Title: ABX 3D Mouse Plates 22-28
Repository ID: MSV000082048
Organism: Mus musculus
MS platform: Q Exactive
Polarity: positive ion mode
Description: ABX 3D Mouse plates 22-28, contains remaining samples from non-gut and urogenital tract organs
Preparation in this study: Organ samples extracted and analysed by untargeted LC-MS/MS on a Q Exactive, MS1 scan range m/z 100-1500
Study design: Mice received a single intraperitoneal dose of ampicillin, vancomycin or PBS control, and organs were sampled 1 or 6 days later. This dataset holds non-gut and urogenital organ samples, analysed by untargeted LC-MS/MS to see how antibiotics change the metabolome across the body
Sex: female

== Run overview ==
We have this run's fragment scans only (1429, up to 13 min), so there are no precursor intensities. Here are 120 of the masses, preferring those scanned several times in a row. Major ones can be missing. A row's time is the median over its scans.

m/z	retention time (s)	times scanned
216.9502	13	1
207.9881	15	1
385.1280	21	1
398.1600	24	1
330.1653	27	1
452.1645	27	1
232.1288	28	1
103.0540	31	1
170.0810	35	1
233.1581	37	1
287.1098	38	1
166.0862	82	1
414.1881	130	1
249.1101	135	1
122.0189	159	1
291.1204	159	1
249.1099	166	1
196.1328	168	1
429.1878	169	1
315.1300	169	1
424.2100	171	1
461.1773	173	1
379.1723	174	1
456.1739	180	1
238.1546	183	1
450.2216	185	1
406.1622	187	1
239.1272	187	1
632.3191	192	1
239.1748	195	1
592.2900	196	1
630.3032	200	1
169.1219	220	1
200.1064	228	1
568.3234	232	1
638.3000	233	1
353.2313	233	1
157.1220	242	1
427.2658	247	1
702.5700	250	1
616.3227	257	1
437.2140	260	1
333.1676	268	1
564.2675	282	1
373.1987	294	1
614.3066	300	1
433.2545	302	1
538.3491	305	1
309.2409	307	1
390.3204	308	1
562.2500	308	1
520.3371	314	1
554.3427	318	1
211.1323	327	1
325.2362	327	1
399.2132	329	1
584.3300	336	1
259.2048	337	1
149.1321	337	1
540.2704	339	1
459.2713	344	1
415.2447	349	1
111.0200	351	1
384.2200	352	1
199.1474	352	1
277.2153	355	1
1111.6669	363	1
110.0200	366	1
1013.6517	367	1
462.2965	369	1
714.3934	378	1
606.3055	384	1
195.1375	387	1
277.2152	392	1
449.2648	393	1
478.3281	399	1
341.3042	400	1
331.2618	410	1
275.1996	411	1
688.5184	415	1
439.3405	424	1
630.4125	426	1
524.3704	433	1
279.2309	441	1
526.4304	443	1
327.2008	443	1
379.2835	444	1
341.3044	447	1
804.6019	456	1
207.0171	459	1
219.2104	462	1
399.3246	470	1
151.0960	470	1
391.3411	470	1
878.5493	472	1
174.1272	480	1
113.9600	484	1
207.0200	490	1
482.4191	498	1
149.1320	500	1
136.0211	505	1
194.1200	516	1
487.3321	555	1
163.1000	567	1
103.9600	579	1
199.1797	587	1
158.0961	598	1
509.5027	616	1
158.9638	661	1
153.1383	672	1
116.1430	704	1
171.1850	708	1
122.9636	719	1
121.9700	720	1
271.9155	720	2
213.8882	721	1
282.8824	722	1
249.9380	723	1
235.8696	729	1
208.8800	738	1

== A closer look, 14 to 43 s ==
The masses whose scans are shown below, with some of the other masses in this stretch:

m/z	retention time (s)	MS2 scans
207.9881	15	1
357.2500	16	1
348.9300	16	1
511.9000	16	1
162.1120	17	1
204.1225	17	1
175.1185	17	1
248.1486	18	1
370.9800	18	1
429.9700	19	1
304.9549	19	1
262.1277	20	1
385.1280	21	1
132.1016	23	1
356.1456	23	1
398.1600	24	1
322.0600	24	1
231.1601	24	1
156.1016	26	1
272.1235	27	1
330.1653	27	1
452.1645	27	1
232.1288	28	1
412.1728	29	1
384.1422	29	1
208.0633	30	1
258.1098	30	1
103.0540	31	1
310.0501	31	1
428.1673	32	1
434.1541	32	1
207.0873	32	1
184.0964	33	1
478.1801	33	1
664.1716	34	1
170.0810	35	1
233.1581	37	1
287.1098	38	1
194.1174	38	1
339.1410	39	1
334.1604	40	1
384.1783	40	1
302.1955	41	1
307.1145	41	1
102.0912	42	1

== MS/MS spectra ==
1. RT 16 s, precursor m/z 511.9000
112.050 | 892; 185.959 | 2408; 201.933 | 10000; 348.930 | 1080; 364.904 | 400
Reads as inorganic or metal-containing ion. (p = 0.80)

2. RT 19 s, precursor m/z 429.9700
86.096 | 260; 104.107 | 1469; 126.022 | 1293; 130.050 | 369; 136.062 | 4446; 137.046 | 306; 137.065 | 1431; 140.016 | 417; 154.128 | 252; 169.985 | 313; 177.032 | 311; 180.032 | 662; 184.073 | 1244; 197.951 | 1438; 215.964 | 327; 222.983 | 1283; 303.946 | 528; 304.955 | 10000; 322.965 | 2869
Reads as inorganic or metal-containing ion. (p = 0.80)

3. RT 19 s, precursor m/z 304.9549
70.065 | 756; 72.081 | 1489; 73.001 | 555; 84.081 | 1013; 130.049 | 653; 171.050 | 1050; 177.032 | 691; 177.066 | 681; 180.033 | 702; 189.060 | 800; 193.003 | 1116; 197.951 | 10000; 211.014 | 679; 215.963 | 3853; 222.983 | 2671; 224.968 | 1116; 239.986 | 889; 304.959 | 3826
Small ions: 84.081 C5H10N+, 72.081 C4H10N+, 70.065 C4H8N+.

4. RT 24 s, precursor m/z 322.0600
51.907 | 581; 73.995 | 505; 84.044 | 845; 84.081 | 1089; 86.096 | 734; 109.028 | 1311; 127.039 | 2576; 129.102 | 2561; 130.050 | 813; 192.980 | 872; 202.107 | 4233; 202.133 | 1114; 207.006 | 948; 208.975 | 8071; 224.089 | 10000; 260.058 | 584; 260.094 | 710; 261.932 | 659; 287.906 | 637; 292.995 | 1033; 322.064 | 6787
Small ions: 130.050 C5H8NO3+, 127.039 C6H7O3+, 109.028 C6H5O2+, 86.096 C5H12N+, 84.081 C5H10N+, 84.044 C4H6NO+.

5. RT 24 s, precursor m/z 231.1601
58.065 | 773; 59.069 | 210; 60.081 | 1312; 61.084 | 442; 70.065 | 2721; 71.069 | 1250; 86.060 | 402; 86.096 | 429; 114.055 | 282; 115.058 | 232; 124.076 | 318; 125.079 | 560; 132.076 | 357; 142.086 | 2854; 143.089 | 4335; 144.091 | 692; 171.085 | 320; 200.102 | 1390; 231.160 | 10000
Small ions: 70.065 C4H8N+, 60.081 C3H10N+, 58.065 C3H8N+. Possible markers: 70.065 (proline immonium).

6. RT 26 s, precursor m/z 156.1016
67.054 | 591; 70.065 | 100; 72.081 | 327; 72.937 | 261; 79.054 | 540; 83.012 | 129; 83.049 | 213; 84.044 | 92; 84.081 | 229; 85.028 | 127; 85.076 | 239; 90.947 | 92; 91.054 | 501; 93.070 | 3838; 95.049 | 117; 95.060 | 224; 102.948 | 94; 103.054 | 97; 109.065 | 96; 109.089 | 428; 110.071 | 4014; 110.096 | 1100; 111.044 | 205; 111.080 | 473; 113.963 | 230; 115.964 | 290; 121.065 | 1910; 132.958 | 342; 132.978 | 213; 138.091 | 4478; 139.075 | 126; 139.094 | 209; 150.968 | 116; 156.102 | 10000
Best ion formula, uncertain: C8H14NO2+. This spectrum alone may not be enough to confirm it. (p = 0.83).
Annotated peaks:
  m/z 156.102 C8H14NO2+ (precursor)
  m/z 138.091 C8H12NO+ loss of H2O
  m/z 121.065 C8H9O+ loss of H2O + NH3
  m/z 111.080 C7H11O+ loss of CH3NO
  m/z 111.044 C6H7O2+ loss of C2H7N
  m/z 110.096 C7H12N+ loss of CH2O2
  m/z 93.070 C7H9+ loss of CH5NO2
  m/z 91.054 C7H7+
  m/z 84.081 C5H10N+ loss of C3H4O2
  m/z 83.049 C5H7O+ loss of C3H7NO
  m/z 79.054 C6H7+ loss of C2H7NO2
  m/z 72.081 C4H10N+ loss of C4H4O2
  m/z 67.054 C5H7+ loss of C3H7NO2

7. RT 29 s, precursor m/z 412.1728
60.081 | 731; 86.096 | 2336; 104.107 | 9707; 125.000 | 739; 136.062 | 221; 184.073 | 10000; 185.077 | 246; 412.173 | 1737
Tentatively the lipid LPC 8:2;O2 (C16H30NO9P, [M+H]+). (p = 0.62).
Annotated peaks:
  m/z 412.173 C16H31NO9P+ (precursor)
  m/z 184.073 C5H15NO4P+
  m/z 125.000 C2H6O4P+
  m/z 104.107 C5H14NO+
  m/z 86.096 C5H12N+
  m/z 60.081 C3H10N+

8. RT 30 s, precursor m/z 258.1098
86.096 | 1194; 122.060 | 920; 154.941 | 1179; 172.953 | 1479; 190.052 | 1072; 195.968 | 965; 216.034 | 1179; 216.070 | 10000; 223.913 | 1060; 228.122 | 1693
Best ion formula, uncertain: C8H21NO6P+. A better scan would help confirm this. Much of the strong signal is not assigned to this ion.

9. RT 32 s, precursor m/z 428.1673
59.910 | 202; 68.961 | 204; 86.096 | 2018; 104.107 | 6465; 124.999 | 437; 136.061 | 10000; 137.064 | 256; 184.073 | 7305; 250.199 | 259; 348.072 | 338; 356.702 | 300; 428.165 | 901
Ion formula C16H31NO10P+; adduct and structure open. (p = 0.96). Likely class: Glycerophospholipids.
Annotated peaks:
  m/z 428.165 C16H31NO10P+ (precursor)
  m/z 184.073 C5H15NO4P+
  m/z 124.999 C2H6O4P+
  m/z 104.107 C5H14NO+
  m/z 86.096 C5H12N+
Structure candidates for C16H30NO10P [M+H]+, most likely first:
  0.05 CC(=O)OC(COC(=O)CCCCC(=O)O)COP(=O)([O-])OCC[N+](C)(C)C (in silico)
  0.04 CC(=O)OCC(COP(=O)([O-])OCC[N+](C)(C)C)OC(=O)CCCCC(=O)O (in silico)
  0.03 C[N+](C)(C)CCOP(=O)([O-])OCC(OC(=O)CCCCCCC(=O)O)C(=O)O (in silico)
  0.88 other

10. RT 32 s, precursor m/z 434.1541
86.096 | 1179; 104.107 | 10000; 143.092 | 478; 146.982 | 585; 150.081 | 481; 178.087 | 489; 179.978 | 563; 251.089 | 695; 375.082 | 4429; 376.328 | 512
Elutes with scan 7, and together they fit one molecule, C16H30NO9P, as [M+H]+ there and [M+Na]+ here. Tentatively the lipid LPC 8:2;O2 (C16H30NO9P, [M+Na]+). Another ion of the same compound would help confirm this. (p = 0.58).
Annotated peaks:
  m/z 375.082 C13H21NaO9P+ loss of C3H9N
  m/z 251.089 C11H16NaO5+
  m/z 146.982 C2H5NaO4P+
  m/z 104.107 C5H14NO+
  m/z 86.096 C5H12N+

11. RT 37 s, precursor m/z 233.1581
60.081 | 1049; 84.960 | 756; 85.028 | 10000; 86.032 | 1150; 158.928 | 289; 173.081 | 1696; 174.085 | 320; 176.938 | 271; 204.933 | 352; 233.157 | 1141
Ion formula C11H22NO4+; adduct and structure open. (p = 0.96) Likely class: Fatty Acyls. What was isolated is the M+1 isotope of that ion.

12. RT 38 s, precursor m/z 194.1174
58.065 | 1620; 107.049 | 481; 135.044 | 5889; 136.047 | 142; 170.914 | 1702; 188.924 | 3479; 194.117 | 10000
Tentatively (4-carboxyphenyl)methyl-trimethylazanium, C[N+](C)(C)Cc1ccc(C(=O)O)cc1 or a related isomer (C11H16NO2, [M]+). (p = 0.52). Likely class: Benzene and substituted derivatives.
Annotated peaks:
  m/z 194.117 C11H16NO2+ (precursor)
  m/z 135.044 C8H7O2+ loss of C3H9N
  m/z 107.049 C7H7O+ loss of C4H9NO
  m/z 58.065 C3H8N+
Structure candidates for C11H16NO2 [M]+, most likely first:
  0.39 (4-carboxyphenyl)methyl-trimethylazanium, C[N+](C)(C)Cc1ccc(C(=O)O)cc1
  0.03 (3-carboxyphenyl)methyl-trimethylazanium, C[N+](C)(C)Cc1cccc(C(=O)O)c1
  0.58 other

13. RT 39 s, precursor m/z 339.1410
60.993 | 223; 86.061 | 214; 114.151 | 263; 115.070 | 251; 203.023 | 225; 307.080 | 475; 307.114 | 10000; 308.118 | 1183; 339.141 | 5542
Best ion formula, uncertain: C15H24NaO7+. A better scan would help confirm this. (p = 0.69).
Annotated peaks:
  m/z 339.141 C15H24NaO7+ (precursor)
  m/z 307.114 C14H20NaO6+ loss of CH4O

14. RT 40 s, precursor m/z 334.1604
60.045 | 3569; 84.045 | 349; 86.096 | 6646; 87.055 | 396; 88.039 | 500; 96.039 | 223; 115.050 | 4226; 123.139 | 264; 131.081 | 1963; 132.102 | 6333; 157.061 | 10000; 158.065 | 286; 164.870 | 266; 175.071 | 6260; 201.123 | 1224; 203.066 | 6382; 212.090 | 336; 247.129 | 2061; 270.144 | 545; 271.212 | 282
Tentatively Ser-Asp-Leu, CC(C)CC(NC(=O)C(CC(=O)O)NC(=O)C(N)CO)C(=O)O or a related isomer (C13H23N3O7, [M+H]+). (p = 0.51). Likely class: Polypeptides.
Annotated peaks:
  m/z 270.144 C12H20N3O4+ loss of CH2O2 + H2O
  m/z 247.129 C10H19N2O5+ loss of C3H5NO2
  m/z 203.066 C7H11N2O5+
  m/z 201.123 C9H17N2O3+
  m/z 175.071 C6H11N2O4+
  m/z 157.061 C6H9N2O3+
  m/z 132.102 C6H14NO2+
  m/z 131.081 C5H11N2O2+
  m/z 115.050 C4H7N2O2+
  m/z 88.039 C3H6NO2+
  m/z 86.096 C5H12N+
  m/z 60.045 C2H6NO+
Structure candidates for C13H23N3O7 [M+H]+, most likely first:
  0.23 Ser-Asp-Leu, CC(C)CC(NC(=O)C(CC(=O)O)NC(=O)C(N)CO)C(=O)O
  0.08 Ser-Asp-Ile, CCC(C)C(NC(=O)C(CC(=O)O)NC(=O)C(N)CO)C(=O)O
  0.69 other

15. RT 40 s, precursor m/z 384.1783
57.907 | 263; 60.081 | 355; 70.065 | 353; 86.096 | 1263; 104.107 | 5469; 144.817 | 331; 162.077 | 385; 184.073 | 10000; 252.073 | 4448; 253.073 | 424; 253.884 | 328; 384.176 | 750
Tentatively the lipid LPC 7:1;O (C15H30NO8P, [M+H]+). A better scan would help confirm this. (p = 0.60).
Annotated peaks:
  m/z 384.176 C15H31NO8P+ (precursor)
  m/z 184.073 C5H15NO4P+
  m/z 104.107 C5H14NO+
  m/z 86.096 C5H12N+

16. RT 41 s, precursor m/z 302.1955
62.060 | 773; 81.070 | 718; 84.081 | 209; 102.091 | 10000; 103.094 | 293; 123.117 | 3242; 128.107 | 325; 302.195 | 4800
[M+H]+ of C15H27NO5; best candidate, uncertain: CC1(C)CC(OC(=O)CCC(=O)O)CC(C)(C)N1CCO. (p = 0.66).
Annotated peaks:
  m/z 302.195 C15H28NO5+ (precursor)
  m/z 123.117 C9H15+
  m/z 102.091 C5H12NO+
  m/z 81.070 C6H9+
  m/z 62.060 C2H8NO+
Structure candidates for C15H27NO5 [M+H]+, most likely first:
  0.66 CC1(C)CC(OC(=O)CCC(=O)O)CC(C)(C)N1CCO
  0.05 CC1(C)CC(O)CC(C)(C)N1CCOC(=O)CCC(=O)O
  0.04 CCON1C(C)(C)CC(OC(=O)CCC(=O)O)CC1(C)C
  0.03 CC(O)N1C(C)(C)CC(OC(=O)CCC(=O)O)CC1(C)C
  0.22 other

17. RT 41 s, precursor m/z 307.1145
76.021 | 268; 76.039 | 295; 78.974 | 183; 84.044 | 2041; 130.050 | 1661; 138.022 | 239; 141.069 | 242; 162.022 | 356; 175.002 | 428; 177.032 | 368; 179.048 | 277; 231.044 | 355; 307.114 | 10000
Small ions: 130.050 C5H8NO3+, 84.044 C4H6NO+, 76.039 C2H6NO2+. Possible markers: 84.044 (glutamate or glutamine fragment).

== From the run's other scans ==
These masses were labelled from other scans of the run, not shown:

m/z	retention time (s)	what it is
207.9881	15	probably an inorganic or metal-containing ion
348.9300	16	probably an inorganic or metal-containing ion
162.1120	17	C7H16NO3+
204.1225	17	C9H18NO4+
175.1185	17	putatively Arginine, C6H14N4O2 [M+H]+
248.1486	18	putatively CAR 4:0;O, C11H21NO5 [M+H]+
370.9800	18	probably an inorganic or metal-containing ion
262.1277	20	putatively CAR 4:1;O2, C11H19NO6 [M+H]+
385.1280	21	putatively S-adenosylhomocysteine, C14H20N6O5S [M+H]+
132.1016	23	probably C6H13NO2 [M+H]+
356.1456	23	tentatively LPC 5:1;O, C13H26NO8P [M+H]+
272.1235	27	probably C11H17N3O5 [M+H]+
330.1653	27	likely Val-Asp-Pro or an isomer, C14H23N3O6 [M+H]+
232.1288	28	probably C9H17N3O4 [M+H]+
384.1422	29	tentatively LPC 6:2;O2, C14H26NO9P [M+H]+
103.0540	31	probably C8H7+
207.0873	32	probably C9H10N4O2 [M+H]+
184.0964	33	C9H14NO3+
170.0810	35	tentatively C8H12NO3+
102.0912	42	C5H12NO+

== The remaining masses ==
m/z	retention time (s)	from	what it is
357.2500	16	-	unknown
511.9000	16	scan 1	probably an inorganic or metal-containing ion
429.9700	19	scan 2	probably an inorganic or metal-containing ion
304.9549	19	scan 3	unknown
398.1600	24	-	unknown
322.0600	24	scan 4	unknown
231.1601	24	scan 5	unknown
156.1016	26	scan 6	tentatively C8H14NO2+
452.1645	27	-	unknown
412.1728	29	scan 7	tentatively LPC 8:2;O2, C16H30NO9P [M+H]+
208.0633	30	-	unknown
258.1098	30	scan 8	tentatively C8H21NO6P+ (the spectrum may be mixed)
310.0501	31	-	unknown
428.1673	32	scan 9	C16H31NO10P+
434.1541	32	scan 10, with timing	probably [M+Na]+ of the molecule that gives 412.1728 (tentatively LPC 8:2;O2)
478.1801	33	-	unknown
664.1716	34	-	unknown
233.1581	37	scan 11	perhaps an isotope peak of C11H22NO4+
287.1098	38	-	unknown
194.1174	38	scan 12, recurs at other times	tentatively (4-carboxyphenyl)methyl-trimethylazanium or an isomer, C11H16NO2 [M]+, usually a lab contaminant (perhaps background, or a peak's tail)
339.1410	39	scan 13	tentatively C15H24NaO7+
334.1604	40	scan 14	tentatively Ser-Asp-Leu or an isomer, C13H23N3O7 [M+H]+
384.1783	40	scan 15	tentatively LPC 7:1;O, C15H30NO8P [M+H]+
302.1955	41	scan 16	tentatively CC1(C)CC(OC(=O)CCC(=O)O)CC(C)(C)N1CCO, C15H27NO5 [M+H]+, usually a lab contaminant
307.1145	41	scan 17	unknown

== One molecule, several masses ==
- At 29 s, 2 masses probably come from one molecule, tentatively LPC 8:2;O2 (C16H30NO9P): 412.1728 [M+H]+ and 434.1541 [M+Na]+.